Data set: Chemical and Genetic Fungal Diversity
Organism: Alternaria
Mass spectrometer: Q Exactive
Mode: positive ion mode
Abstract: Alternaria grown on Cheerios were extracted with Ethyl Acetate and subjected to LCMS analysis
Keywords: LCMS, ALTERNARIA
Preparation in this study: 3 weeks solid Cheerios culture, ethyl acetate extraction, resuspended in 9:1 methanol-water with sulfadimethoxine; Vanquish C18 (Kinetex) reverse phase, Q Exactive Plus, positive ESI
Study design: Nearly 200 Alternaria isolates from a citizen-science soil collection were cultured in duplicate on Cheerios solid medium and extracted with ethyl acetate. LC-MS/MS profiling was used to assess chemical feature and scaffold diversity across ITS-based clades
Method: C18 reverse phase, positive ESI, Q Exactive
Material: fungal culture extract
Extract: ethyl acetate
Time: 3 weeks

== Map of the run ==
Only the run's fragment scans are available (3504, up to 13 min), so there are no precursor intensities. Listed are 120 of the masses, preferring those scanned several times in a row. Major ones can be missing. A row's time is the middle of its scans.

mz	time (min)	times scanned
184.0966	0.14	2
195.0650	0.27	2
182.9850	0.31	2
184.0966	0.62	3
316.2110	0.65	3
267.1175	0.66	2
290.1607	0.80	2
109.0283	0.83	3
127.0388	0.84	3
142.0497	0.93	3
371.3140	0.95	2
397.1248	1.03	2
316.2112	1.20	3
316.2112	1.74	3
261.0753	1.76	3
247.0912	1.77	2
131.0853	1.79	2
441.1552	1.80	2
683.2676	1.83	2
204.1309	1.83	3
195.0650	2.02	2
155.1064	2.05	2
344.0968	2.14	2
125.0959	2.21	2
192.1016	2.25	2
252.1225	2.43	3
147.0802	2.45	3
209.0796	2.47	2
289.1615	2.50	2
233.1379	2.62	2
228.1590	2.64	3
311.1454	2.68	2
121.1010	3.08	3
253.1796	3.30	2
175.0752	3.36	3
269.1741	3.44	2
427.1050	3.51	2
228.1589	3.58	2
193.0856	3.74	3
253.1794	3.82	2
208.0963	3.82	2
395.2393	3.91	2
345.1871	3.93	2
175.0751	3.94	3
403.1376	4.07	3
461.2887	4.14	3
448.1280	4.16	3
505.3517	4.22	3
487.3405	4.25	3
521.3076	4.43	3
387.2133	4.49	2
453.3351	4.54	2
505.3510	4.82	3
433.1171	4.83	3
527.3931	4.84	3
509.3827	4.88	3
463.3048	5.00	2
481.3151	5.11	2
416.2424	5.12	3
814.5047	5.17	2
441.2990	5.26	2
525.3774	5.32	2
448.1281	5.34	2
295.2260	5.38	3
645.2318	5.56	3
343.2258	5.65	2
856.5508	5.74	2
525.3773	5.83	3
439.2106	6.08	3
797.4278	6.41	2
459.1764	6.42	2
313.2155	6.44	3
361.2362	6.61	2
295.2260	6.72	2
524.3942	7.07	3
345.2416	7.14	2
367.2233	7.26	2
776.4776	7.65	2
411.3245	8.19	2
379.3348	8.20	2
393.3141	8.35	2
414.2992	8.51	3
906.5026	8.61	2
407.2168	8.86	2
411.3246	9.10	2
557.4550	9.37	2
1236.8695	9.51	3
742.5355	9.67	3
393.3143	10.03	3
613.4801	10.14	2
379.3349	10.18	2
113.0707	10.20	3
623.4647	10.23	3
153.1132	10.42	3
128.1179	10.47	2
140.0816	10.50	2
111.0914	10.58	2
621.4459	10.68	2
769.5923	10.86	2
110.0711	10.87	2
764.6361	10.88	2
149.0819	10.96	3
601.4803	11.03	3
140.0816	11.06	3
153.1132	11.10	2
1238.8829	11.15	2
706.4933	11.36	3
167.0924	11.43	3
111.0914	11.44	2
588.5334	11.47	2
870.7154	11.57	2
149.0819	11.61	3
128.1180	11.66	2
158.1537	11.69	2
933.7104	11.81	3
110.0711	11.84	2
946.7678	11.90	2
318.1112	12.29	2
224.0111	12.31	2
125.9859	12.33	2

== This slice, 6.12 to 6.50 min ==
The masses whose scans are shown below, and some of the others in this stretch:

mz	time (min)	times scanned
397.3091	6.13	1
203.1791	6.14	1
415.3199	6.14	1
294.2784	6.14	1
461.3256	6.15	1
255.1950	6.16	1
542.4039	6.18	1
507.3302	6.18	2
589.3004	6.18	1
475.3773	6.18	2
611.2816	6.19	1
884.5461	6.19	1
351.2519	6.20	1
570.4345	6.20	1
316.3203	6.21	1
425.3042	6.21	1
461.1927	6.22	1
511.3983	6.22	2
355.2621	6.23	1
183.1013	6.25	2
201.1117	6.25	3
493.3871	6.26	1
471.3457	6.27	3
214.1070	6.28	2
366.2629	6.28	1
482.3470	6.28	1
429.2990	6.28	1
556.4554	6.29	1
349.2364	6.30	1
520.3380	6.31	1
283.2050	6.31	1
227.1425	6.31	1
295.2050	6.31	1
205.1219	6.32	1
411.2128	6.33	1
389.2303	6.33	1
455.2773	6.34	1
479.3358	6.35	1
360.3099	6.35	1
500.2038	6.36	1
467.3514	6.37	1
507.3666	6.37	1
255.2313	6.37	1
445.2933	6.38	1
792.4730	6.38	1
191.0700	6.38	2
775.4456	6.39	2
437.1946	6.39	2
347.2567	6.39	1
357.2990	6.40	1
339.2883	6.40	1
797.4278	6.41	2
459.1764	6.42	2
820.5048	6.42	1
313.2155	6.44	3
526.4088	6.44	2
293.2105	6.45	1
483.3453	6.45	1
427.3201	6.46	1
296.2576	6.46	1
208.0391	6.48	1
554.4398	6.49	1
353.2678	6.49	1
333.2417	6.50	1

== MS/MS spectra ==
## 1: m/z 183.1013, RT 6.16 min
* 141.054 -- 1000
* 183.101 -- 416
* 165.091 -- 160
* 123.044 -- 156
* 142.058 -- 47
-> Composition C10H15O3+; not identified further. (p = 1.00).
Peak formulas, by exact mass: 183.101 C10H15O3+ (precursor) | 165.091 C10H13O2+ loss of H2O | 141.054 C7H9O3+ loss of C3H6 | 123.044 C7H7O2+ loss of C3H8O

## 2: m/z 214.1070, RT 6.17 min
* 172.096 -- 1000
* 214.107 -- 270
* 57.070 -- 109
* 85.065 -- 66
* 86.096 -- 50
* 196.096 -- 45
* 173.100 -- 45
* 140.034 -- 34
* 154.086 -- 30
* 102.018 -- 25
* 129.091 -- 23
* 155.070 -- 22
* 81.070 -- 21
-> Composition C10H16NO4+; not identified further. (p = 1.00).
Peak formulas, by exact mass: 214.107 C10H16NO4+ (precursor) | 196.096 C10H14NO3+ loss of H2O | 172.096 C8H14NO3+ loss of C2H2O | 86.096 C5H12N+ | 85.065 C5H9O+ | 57.070 C4H9+

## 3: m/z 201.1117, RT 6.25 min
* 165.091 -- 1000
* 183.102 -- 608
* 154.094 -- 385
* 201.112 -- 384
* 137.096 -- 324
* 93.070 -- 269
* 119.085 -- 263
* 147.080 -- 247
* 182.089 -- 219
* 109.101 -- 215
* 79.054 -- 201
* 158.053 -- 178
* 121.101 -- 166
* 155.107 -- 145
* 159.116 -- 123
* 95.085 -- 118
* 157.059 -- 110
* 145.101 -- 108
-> Ion C10H17O4+, likely [M+H]+ of C10H16O4; structure open. (p = 0.95).
Peak formulas, by exact mass: 201.112 C10H17O4+ (precursor) | 183.102 C10H15O3+ loss of H2O | 165.091 C10H13O2+ loss of 2 H2O | 155.107 C9H15O2+ loss of CH2O2 | 147.080 C10H11O+ loss of 3 H2O | 137.096 C9H13O+ loss of CH2O2 + H2O | 119.085 C9H11+ | 109.101 C8H13+ loss of C2H4O4 | 95.085 C7H11+ | 93.070 C7H9+ | 79.054 C6H7+

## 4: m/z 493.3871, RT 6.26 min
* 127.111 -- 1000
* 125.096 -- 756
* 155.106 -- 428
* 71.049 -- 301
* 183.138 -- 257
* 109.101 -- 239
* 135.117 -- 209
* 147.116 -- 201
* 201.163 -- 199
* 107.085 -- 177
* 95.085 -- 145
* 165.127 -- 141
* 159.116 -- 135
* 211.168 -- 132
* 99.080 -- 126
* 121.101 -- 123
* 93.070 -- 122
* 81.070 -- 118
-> Ion C30H53O5+, likely [M+H]+ of C30H52O5; structure open. (p = 0.73). Class: Prenol lipids.
Peak formulas, by exact mass: 211.168 C13H23O2+ | 201.163 C15H21+ | 183.138 C11H19O2+ | 165.127 C11H17O+ | 159.116 C12H15+ | 155.106 C9H15O2+ | 147.116 C11H15+ | 135.117 C10H15+ | 127.111 C8H15O+ | 125.096 C8H13O+ | 109.101 C8H13+ | 107.085 C8H11+ | 99.080 C6H11O+ | 95.085 C7H11+ | 93.070 C7H9+ | 81.070 C6H9+ | 71.049 C4H7O+

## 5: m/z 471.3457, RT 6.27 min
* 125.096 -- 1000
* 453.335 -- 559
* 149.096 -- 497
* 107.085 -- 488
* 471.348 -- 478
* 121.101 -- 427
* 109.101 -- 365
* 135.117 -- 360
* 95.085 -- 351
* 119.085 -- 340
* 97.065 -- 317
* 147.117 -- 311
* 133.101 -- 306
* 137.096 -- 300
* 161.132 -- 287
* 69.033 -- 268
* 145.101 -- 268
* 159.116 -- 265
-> Composition C30H47O4+; not identified further. (p = 1.00).
Peak formulas, by exact mass: 471.348 C30H47O4+ (precursor) | 453.335 C30H45O3+ loss of H2O | 161.132 C12H17+ | 159.116 C12H15+ | 149.096 C10H13O+ | 147.117 C11H15+ | 145.101 C11H13+ | 137.096 C9H13O+ | 135.117 C10H15+ | 133.101 C10H13+ | 125.096 C8H13O+ | 119.085 C9H11+ | 109.101 C8H13+ | 107.085 C8H11+ | 97.065 C6H9O+ | 95.085 C7H11+ | 69.033 C4H5O+

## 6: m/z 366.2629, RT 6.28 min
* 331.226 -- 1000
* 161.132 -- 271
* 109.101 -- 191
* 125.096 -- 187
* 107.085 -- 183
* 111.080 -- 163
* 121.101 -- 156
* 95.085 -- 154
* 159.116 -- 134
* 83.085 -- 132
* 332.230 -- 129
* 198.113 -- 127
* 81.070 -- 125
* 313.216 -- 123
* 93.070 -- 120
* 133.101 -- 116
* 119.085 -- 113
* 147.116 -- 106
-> Ion C21H36NO4+, likely [M+NH4]+ of C21H32O4; structure open. (p = 0.96).
Peak formulas, by exact mass: 331.226 C21H31O3+ loss of H2O + NH3 | 313.216 C21H29O2+ loss of 2 H2O + NH3 | 198.113 C10H16NO3+ | 161.132 C12H17+ | 159.116 C12H15+ | 147.116 C11H15+ | 133.101 C10H13+ | 125.096 C8H13O+ | 119.085 C9H11+ | 111.080 C7H11O+ | 109.101 C8H13+ | 107.085 C8H11+ | 95.085 C7H11+ | 93.070 C7H9+ | 83.085 C6H11+ | 81.070 C6H9+

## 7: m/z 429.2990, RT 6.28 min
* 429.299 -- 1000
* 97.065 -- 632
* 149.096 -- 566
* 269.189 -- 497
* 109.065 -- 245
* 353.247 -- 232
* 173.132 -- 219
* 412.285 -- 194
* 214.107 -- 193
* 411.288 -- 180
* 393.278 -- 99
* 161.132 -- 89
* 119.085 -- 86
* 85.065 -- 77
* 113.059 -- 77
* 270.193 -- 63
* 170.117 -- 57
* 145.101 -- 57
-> Composition C27H41O4+; not identified further. (p = 1.00).
Peak formulas, by exact mass: 429.299 C27H41O4+ (precursor) | 411.288 C27H39O3+ loss of H2O | 393.278 C27H37O2+ loss of 2 H2O | 353.247 C24H33O2+ loss of C3H8O2 | 269.189 C19H25O+ | 173.132 C13H17+ | 161.132 C12H17+ | 149.096 C10H13O+ | 145.101 C11H13+ | 119.085 C9H11+ | 113.059 C6H9O2+ | 109.065 C7H9O+ | 97.065 C6H9O+ | 85.065 C5H9O+

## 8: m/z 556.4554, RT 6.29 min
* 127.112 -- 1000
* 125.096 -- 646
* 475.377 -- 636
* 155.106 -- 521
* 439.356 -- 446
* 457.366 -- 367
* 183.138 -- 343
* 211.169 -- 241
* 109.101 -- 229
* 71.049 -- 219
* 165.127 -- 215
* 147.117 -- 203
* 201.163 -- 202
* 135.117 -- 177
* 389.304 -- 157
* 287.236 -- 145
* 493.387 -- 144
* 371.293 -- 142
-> Ion C32H62NO6+; neutral C32H58O6, RDBE 4; structure open.
Peak formulas, by exact mass: 493.387 C30H53O5+ | 475.377 C30H51O4+ | 457.366 C30H49O3+ | 439.356 C30H47O2+ | 287.236 C20H31O+ | 211.169 C13H23O2+ | 201.163 C15H21+ | 183.138 C11H19O2+ | 165.127 C11H17O+ | 155.106 C9H15O2+ | 147.117 C11H15+ | 135.117 C10H15+ | 127.112 C8H15O+ | 125.096 C8H13O+ | 109.101 C8H13+ | 71.049 C4H7O+

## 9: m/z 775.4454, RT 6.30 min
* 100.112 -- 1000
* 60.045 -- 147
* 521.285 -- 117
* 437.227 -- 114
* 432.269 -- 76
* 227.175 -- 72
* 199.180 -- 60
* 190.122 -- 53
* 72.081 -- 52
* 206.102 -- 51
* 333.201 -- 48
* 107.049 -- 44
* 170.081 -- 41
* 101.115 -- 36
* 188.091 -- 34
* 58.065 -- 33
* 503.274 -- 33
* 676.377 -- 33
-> Fragments with one fitting formula: 100.112 C6H14N+, 72.081 C4H10N+, 60.045 C2H6NO+.

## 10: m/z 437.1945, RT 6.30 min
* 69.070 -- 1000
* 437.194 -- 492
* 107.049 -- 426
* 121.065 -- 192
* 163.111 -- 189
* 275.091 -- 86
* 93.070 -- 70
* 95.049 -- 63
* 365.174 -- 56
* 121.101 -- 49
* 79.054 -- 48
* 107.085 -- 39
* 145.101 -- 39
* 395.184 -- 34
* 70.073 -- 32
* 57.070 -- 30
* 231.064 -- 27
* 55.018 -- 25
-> Tentative composition C26H29O6+. (p = 0.56).
Peak formulas, by exact mass: 437.194 C26H29O6+ (precursor) | 365.174 C23H25O4+ loss of C3H4O2 | 275.091 C15H15O5+ | 163.111 C11H15O+ | 121.065 C8H9O+ | 107.049 C7H7O+ | 95.049 C6H7O+ | 93.070 C7H9+ | 79.054 C6H7+ | 69.070 C5H9+

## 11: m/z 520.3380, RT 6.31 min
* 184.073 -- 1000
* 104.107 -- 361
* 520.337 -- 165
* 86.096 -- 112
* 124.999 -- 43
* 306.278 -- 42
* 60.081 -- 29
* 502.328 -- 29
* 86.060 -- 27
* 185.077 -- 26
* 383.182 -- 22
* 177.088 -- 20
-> Fragments are those of a lysophosphatidylcholine. Mass fits LPC 18:2, C26H50NO7P, as [M+H]+.
Peak formulas, by exact mass: 520.337 C26H51NO7P+ (precursor) | 306.278 C20H36NO+ | 184.073 C5H15NO4P+ | 124.999 C2H6O4P+ | 104.107 C5H14NO+ | 86.096 C5H12N+

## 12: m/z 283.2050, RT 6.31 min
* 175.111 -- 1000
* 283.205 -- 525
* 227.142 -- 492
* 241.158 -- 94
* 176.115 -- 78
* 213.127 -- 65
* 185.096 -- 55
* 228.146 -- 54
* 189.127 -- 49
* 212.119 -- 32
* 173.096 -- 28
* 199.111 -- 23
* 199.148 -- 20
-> Composition C20H27O+; not identified further. (p = 1.00).
Peak formulas, by exact mass: 283.205 C20H27O+ (precursor) | 241.158 C17H21O+ loss of C3H6 | 227.142 C16H19O+ loss of C4H8 | 213.127 C15H17O+ loss of C5H10 | 189.127 C13H17O+ loss of C7H10 | 185.096 C13H13O+ loss of C7H14 | 175.111 C12H15O+

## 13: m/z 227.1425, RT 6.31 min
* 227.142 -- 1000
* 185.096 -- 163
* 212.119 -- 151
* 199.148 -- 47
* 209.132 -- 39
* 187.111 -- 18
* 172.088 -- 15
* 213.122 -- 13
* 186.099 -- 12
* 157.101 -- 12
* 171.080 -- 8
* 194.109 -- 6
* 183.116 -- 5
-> Composition C16H19O+; not identified further. (p = 1.00).
Peak formulas, by exact mass: 227.142 C16H19O+ (precursor) | 212.119 C15H16O+• | 209.132 C16H17+ loss of H2O | 199.148 C15H19+ loss of CO | 187.111 C13H15O+ loss of C3H4 | 185.096 C13H13O+ loss of C3H6 | 171.080 C12H11O+ loss of C4H8 | 157.101 C12H13+ loss of C4H6O

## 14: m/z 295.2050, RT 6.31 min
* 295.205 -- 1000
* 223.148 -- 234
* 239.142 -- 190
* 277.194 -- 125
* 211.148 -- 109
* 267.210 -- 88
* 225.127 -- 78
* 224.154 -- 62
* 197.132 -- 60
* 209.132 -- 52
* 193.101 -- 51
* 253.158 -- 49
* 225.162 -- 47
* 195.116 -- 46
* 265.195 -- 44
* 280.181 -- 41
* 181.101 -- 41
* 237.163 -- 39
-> Composition C21H27O+; not identified further. (p = 0.94).
Peak formulas, by exact mass: 295.205 C21H27O+ (precursor) | 280.181 C20H24O+• | 277.194 C21H25+ loss of H2O | 267.210 C20H27+ loss of CO | 265.195 C20H25+ loss of CH2O | 253.158 C18H21O+ loss of C3H6 | 239.142 C17H19O+ loss of C4H8 | 237.163 C18H21+ loss of C3H6O | 225.127 C16H17O+ loss of C5H10 | 223.148 C17H19+ loss of C4H8O | 211.148 C16H19+ loss of C5H8O | 209.132 C16H17+ loss of C5H10O | 197.132 C15H17+ loss of C6H10O | 195.116 C15H15+ | 193.101 C15H13+ | 181.101 C14H13+

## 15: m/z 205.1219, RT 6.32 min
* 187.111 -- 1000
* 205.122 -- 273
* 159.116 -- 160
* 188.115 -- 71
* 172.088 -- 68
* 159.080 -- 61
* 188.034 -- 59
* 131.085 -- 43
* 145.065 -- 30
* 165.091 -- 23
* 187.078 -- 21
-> Ion C13H17O2+, likely [M+H]+ of C13H16O2; structure open. (p = 0.82).
Peak formulas, by exact mass: 205.122 C13H17O2+ (precursor) | 187.111 C13H15O+ loss of H2O | 159.116 C12H15+ loss of CH2O2 | 159.080 C11H11O+ loss of C2H6O | 131.085 C10H11+ loss of C3H6O2

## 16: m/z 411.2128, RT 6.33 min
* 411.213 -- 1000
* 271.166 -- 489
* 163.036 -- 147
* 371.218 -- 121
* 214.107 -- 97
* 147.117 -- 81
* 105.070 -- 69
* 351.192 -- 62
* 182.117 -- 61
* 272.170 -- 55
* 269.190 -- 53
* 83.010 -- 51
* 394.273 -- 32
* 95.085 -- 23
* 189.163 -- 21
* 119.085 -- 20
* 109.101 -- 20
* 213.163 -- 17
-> Ion C23H32NaO5+, likely [M+Na]+ of C23H32O5; structure open. (p = 0.90).
Structure candidates for C23H32O5 [M+Na]+, most likely first: 0.11 Tricycloalternarene b, CC(=O)OCC(C)=CCCC(C)C1=CCC2(C)OC3=C(CC12)C(=O)C(O)CC3 | 0.89 something else
Peak formulas, by exact mass: 411.213 C23H32NaO5+ (precursor) | 351.192 C21H28NaO3+ loss of C2H4O2 | 271.166 C16H24NaO2+ | 269.190 C19H25O+ | 189.163 C14H21+ | 163.036 C7H8NaO3+ | 147.117 C11H15+ | 119.085 C9H11+ | 109.101 C8H13+ | 105.070 C8H9+ | 95.085 C7H11+ | 83.010 C2H4NaO2+

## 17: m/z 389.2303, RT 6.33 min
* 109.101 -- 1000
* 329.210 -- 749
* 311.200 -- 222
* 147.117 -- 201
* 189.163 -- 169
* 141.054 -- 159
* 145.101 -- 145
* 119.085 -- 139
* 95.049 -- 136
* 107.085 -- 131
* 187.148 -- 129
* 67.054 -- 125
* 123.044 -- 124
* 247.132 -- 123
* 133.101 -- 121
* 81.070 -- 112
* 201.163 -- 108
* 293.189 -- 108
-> Elutes with scan 16, and together they fit one molecule, C23H32O5, as [M+Na]+ there and [M+H]+ here. So this ion is probably C23H33O5+.
Structure candidates for C23H32O5 [M+H]+, most likely first: 0.11 Tricycloalternarene b, CC(=O)OCC(C)=CCCC(C)C1=CCC2(C)OC3=C(CC12)C(=O)C(O)CC3 | 0.04 CC(=O)OC(C)(C)C=CCC(C)C1=CCC2(C)OC3=C(CC12)C(=O)C(O)CC3 (in silico) | 0.04 CC(=O)OCC(C)=CCCC(C)C1=CCC2(C)OC3=C(CC12)C(=O)CCC3O (in silico) | 0.81 something else
Peak formulas, by exact mass: 329.210 C21H29O3+ loss of C2H4O2 | 311.200 C21H27O2+ loss of C2H6O3 | 293.189 C21H25O+ | 247.132 C15H19O3+ | 201.163 C15H21+ | 189.163 C14H21+ | 187.148 C14H19+ | 147.117 C11H15+ | 145.101 C11H13+ | 141.054 C7H9O3+ | 133.101 C10H13+ | 123.044 C7H7O2+ | 119.085 C9H11+ | 109.101 C8H13+ | 107.085 C8H11+ | 95.049 C6H7O+ | 81.070 C6H9+ | 67.054 C5H7+

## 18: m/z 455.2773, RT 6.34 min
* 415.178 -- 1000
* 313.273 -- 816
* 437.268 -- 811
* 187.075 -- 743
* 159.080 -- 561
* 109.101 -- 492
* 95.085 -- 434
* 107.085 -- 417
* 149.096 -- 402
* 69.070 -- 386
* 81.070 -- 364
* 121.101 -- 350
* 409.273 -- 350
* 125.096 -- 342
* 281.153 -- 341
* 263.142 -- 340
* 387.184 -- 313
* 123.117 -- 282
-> Composition C28H39O5+; not identified further. A better scan would help confirm this. (p = 0.91).
Peak formulas, by exact mass: 437.268 C28H37O4+ loss of H2O | 409.273 C27H37O3+ loss of CH2O2 | 281.153 C19H21O2+ | 263.142 C19H19O+ | 187.075 C12H11O2+ | 159.080 C11H11O+ | 149.096 C10H13O+ | 125.096 C8H13O+ | 123.117 C9H15+ | 109.101 C8H13+ | 107.085 C8H11+ | 95.085 C7H11+ | 81.070 C6H9+ | 69.070 C5H9+

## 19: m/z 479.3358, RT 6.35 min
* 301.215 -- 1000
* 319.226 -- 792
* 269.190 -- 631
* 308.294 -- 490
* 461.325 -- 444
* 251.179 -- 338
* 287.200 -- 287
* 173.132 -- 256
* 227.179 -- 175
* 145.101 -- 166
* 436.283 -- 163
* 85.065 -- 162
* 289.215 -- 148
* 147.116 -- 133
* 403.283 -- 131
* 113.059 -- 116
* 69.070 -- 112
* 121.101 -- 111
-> Ion C28H47O6+, likely [M+H]+ of C28H46O6; structure open. (p = 0.99).
Peak formulas, by exact mass: 461.325 C28H45O5+ loss of H2O | 403.283 C25H39O4+ loss of C3H8O2 | 319.226 C20H31O3+ | 301.215 C20H29O2+ | 289.215 C19H29O2+ | 287.200 C19H27O2+ | 251.179 C19H23+ | 227.179 C17H23+ | 173.132 C13H17+ | 147.116 C11H15+ | 145.101 C11H13+ | 113.059 C6H9O2+ | 85.065 C5H9O+ | 69.070 C5H9+

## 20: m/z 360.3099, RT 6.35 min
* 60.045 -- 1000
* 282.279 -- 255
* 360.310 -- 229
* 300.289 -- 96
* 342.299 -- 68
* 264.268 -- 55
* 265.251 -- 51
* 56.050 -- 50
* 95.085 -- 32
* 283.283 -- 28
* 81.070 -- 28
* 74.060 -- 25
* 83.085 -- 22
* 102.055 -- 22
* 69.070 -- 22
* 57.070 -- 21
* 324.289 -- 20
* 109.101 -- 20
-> [M+H]+ of C20H41NO4. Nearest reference: Cer 20:0;O3; the fit is partial.
Peak formulas, by exact mass: 360.310 C20H42NO4+ (precursor) | 342.299 C20H40NO3+ loss of H2O | 324.289 C20H38NO2+ loss of 2 H2O | 300.289 C18H38NO2+ loss of C2H4O2 | 282.279 C18H36NO+ loss of C2H6O3 | 265.251 C18H33O+ | 264.268 C18H34N+ | 109.101 C8H13+ | 102.055 C4H8NO2+ | 95.085 C7H11+ | 83.085 C6H11+ | 81.070 C6H9+ | 74.060 C3H8NO+ | 69.070 C5H9+ | 60.045 C2H6NO+ | 57.070 C4H9+ | 56.050 C3H6N+

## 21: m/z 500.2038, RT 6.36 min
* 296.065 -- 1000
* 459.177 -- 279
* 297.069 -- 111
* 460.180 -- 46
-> Tentative composition C28H31NNaO6+. This ion alone may not settle the call. (p = 0.79).
Peak formulas, by exact mass: 459.177 C26H28NaO6+ loss of C2H3N | 296.065 C15H13NaO5+•

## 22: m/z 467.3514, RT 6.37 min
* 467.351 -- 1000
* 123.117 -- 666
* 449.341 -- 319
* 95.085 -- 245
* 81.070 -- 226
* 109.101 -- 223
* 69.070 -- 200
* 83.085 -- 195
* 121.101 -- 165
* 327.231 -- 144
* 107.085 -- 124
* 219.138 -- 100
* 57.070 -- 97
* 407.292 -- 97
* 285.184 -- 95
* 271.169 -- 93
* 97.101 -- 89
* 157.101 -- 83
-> Composition C31H47O3+; not identified further. (p = 1.00).
Peak formulas, by exact mass: 467.351 C31H47O3+ (precursor) | 449.341 C31H45O2+ loss of H2O | 327.231 C22H31O2+ | 285.184 C19H25O2+ | 271.169 C18H23O2+ | 219.138 C14H19O2+ | 157.101 C12H13+ | 123.117 C9H15+ | 109.101 C8H13+ | 107.085 C8H11+ | 97.101 C7H13+ | 95.085 C7H11+ | 83.085 C6H11+ | 81.070 C6H9+ | 69.070 C5H9+ | 57.070 C4H9+

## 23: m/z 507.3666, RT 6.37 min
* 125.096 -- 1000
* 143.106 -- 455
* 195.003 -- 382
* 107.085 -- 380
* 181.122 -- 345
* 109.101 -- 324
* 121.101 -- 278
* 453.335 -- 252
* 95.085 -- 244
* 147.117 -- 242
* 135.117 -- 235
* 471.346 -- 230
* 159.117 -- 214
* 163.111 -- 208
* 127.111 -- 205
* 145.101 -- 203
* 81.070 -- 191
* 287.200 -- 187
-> Ion C30H51O6+, likely [M+H]+ of C30H50O6; structure open. (p = 0.75).
Peak formulas, by exact mass: 471.346 C30H47O4+ loss of 2 H2O | 453.335 C30H45O3+ loss of 3 H2O | 287.200 C19H27O2+ | 181.122 C11H17O2+ | 163.111 C11H15O+ | 159.117 C12H15+ | 147.117 C11H15+ | 145.101 C11H13+ | 143.106 C8H15O2+ | 135.117 C10H15+ | 127.111 C8H15O+ | 125.096 C8H13O+ | 109.101 C8H13+ | 107.085 C8H11+ | 95.085 C7H11+ | 81.070 C6H9+

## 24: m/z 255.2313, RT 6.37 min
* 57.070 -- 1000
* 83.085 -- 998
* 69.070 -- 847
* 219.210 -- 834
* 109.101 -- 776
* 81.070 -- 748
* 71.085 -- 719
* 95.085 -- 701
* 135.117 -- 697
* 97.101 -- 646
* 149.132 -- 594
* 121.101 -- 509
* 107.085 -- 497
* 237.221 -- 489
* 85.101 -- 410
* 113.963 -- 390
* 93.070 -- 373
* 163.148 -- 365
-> Composition C16H31O2+; not identified further. (p = 1.00).
Peak formulas, by exact mass: 237.221 C16H29O+ loss of H2O | 219.210 C16H27+ loss of 2 H2O | 135.117 C10H15+ | 109.101 C8H13+ | 107.085 C8H11+ | 97.101 C7H13+ | 95.085 C7H11+ | 93.070 C7H9+ | 85.101 C6H13+ | 83.085 C6H11+ | 81.070 C6H9+ | 71.085 C5H11+ | 69.070 C5H9+ | 57.070 C4H9+

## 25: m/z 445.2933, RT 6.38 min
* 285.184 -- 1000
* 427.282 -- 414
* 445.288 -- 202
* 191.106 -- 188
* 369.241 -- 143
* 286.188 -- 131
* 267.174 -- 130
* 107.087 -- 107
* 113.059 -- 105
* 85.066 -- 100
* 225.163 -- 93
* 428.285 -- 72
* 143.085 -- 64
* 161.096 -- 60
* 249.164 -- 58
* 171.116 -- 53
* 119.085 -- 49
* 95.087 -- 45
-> Ion C27H41O5+, likely [M+H]+ of C27H40O5; structure open. (p = 0.81).
Peak formulas, by exact mass: 369.241 C24H33O3+ loss of C3H8O2 | 285.184 C19H25O2+ | 267.174 C19H23O+ | 225.163 C17H21+ | 191.106 C12H15O2+ | 171.116 C13H15+ | 161.096 C11H13O+ | 143.085 C11H11+ | 119.085 C9H11+ | 113.059 C6H9O2+

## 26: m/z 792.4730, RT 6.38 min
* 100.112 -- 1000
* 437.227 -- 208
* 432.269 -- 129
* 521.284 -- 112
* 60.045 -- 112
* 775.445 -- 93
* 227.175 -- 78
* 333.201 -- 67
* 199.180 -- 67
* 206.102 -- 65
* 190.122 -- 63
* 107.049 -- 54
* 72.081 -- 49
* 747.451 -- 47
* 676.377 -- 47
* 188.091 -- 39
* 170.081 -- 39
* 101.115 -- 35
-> Fragments with one fitting formula: 107.049 C7H7O+, 100.112 C6H14N+, 60.045 C2H6NO+.

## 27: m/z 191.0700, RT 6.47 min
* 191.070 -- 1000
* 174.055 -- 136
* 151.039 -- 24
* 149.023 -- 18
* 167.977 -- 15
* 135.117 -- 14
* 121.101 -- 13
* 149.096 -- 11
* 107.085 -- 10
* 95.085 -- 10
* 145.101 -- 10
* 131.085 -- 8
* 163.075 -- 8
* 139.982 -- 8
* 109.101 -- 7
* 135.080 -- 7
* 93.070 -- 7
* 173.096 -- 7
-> Likely calcium adduct ion: CaC5H15N2O3+. (p = 0.57)

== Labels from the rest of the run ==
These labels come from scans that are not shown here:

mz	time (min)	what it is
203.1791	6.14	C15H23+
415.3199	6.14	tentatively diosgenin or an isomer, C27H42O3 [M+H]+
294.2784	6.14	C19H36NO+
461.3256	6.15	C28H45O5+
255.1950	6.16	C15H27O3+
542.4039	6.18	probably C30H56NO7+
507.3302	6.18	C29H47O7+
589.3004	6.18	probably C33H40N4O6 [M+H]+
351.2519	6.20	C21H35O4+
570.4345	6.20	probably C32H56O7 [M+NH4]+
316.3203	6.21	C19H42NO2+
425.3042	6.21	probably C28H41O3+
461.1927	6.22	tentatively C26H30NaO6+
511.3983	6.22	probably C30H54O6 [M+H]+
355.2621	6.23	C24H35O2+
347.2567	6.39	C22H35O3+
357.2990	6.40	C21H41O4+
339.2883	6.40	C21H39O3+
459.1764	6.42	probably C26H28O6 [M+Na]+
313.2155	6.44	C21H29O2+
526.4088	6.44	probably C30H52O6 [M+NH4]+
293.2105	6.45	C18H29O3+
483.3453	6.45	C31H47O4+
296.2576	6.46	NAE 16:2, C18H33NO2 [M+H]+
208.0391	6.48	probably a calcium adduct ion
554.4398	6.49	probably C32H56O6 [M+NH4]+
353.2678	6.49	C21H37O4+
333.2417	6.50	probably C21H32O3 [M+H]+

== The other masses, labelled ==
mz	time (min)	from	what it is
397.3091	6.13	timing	probably [M+H-H2O]+ of the molecule that gives 415.3199 (tentatively diosgenin or an isomer)
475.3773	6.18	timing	probably [M+H-2H2O]+ of the molecule that gives 511.3983 (C30H54O6)
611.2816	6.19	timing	probably [M+Na]+ of the molecule that gives 589.3004 (C33H40N4O6)
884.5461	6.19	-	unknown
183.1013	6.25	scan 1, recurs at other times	C10H15O3+ (perhaps background, or a peak's tail)
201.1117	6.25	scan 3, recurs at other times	probably C10H16O4 [M+H]+ (perhaps background, or a peak's tail)
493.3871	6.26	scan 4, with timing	probably [M+H-H2O]+ of the molecule that gives 511.3983 (C30H54O6)
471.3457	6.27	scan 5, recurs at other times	C30H47O4+ (perhaps background, or a peak's tail)
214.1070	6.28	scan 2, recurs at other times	C10H16NO4+ (perhaps background, or a peak's tail)
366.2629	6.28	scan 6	probably C21H32O4 [M+NH4]+
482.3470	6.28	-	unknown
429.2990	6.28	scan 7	C27H41O4+
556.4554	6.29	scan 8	C32H62NO6+
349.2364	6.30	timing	probably [M+H]+ of the molecule that gives 366.2629 (C21H32O4)
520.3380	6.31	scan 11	LPC 18:2, C26H50NO7P [M+H]+
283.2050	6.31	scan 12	C20H27O+
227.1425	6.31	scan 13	C16H19O+
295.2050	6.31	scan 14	C21H27O+
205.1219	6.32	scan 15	probably C13H16O2 [M+H]+
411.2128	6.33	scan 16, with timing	probably [M+Na]+ of the molecule that gives 389.2303 (C23H32O5)
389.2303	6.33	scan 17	probably C23H32O5 [M+H]+
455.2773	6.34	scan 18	probably C28H39O5+
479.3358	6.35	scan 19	probably C28H46O6 [M+H]+
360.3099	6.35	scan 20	tentatively Cer 20:0;O3 or an isomer, C20H41NO4 [M+H]+
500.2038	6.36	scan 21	tentatively C28H31NNaO6+
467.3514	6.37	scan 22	C31H47O3+
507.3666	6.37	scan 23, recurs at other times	probably C30H50O6 [M+H]+ (perhaps background, or a peak's tail)
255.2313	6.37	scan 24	C16H31O2+
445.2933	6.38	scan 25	probably C27H40O5 [M+H]+
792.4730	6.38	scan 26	unknown
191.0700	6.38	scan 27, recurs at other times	probably a calcium adduct ion (perhaps background, or a peak's tail)
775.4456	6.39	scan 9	unknown
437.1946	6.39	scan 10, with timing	probably [M+H]+ of the molecule that gives 459.1764 (C26H28O6)
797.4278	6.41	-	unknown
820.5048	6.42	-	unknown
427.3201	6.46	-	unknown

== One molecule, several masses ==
- At 6.14 min, 2 masses probably come from one molecule, tentatively diosgenin or an isomer (C27H42O3): 415.3199 [M+H]+ and 397.3091 [M+H-H2O]+.
- At 6.18 min, 2 masses probably come from one molecule, C33H40N4O6: 589.3004 [M+H]+ and 611.2816 [M+Na]+.
- At 6.22 min, 3 masses probably come from one molecule, C30H54O6: 511.3983 [M+H]+, 493.3871 [M+H-H2O]+ and 475.3773 [M+H-2H2O]+.
- At 6.28 min, 2 masses probably come from one molecule, C21H32O4: 366.2629 [M+NH4]+ and 349.2364 [M+H]+.
- At 6.33 min, 2 masses probably come from one molecule, C23H32O5: 389.2303 [M+H]+ and 411.2128 [M+Na]+.
- At 6.42 min, 2 masses probably come from one molecule, C26H28O6: 459.1764 [M+Na]+ and 437.1946 [M+H]+.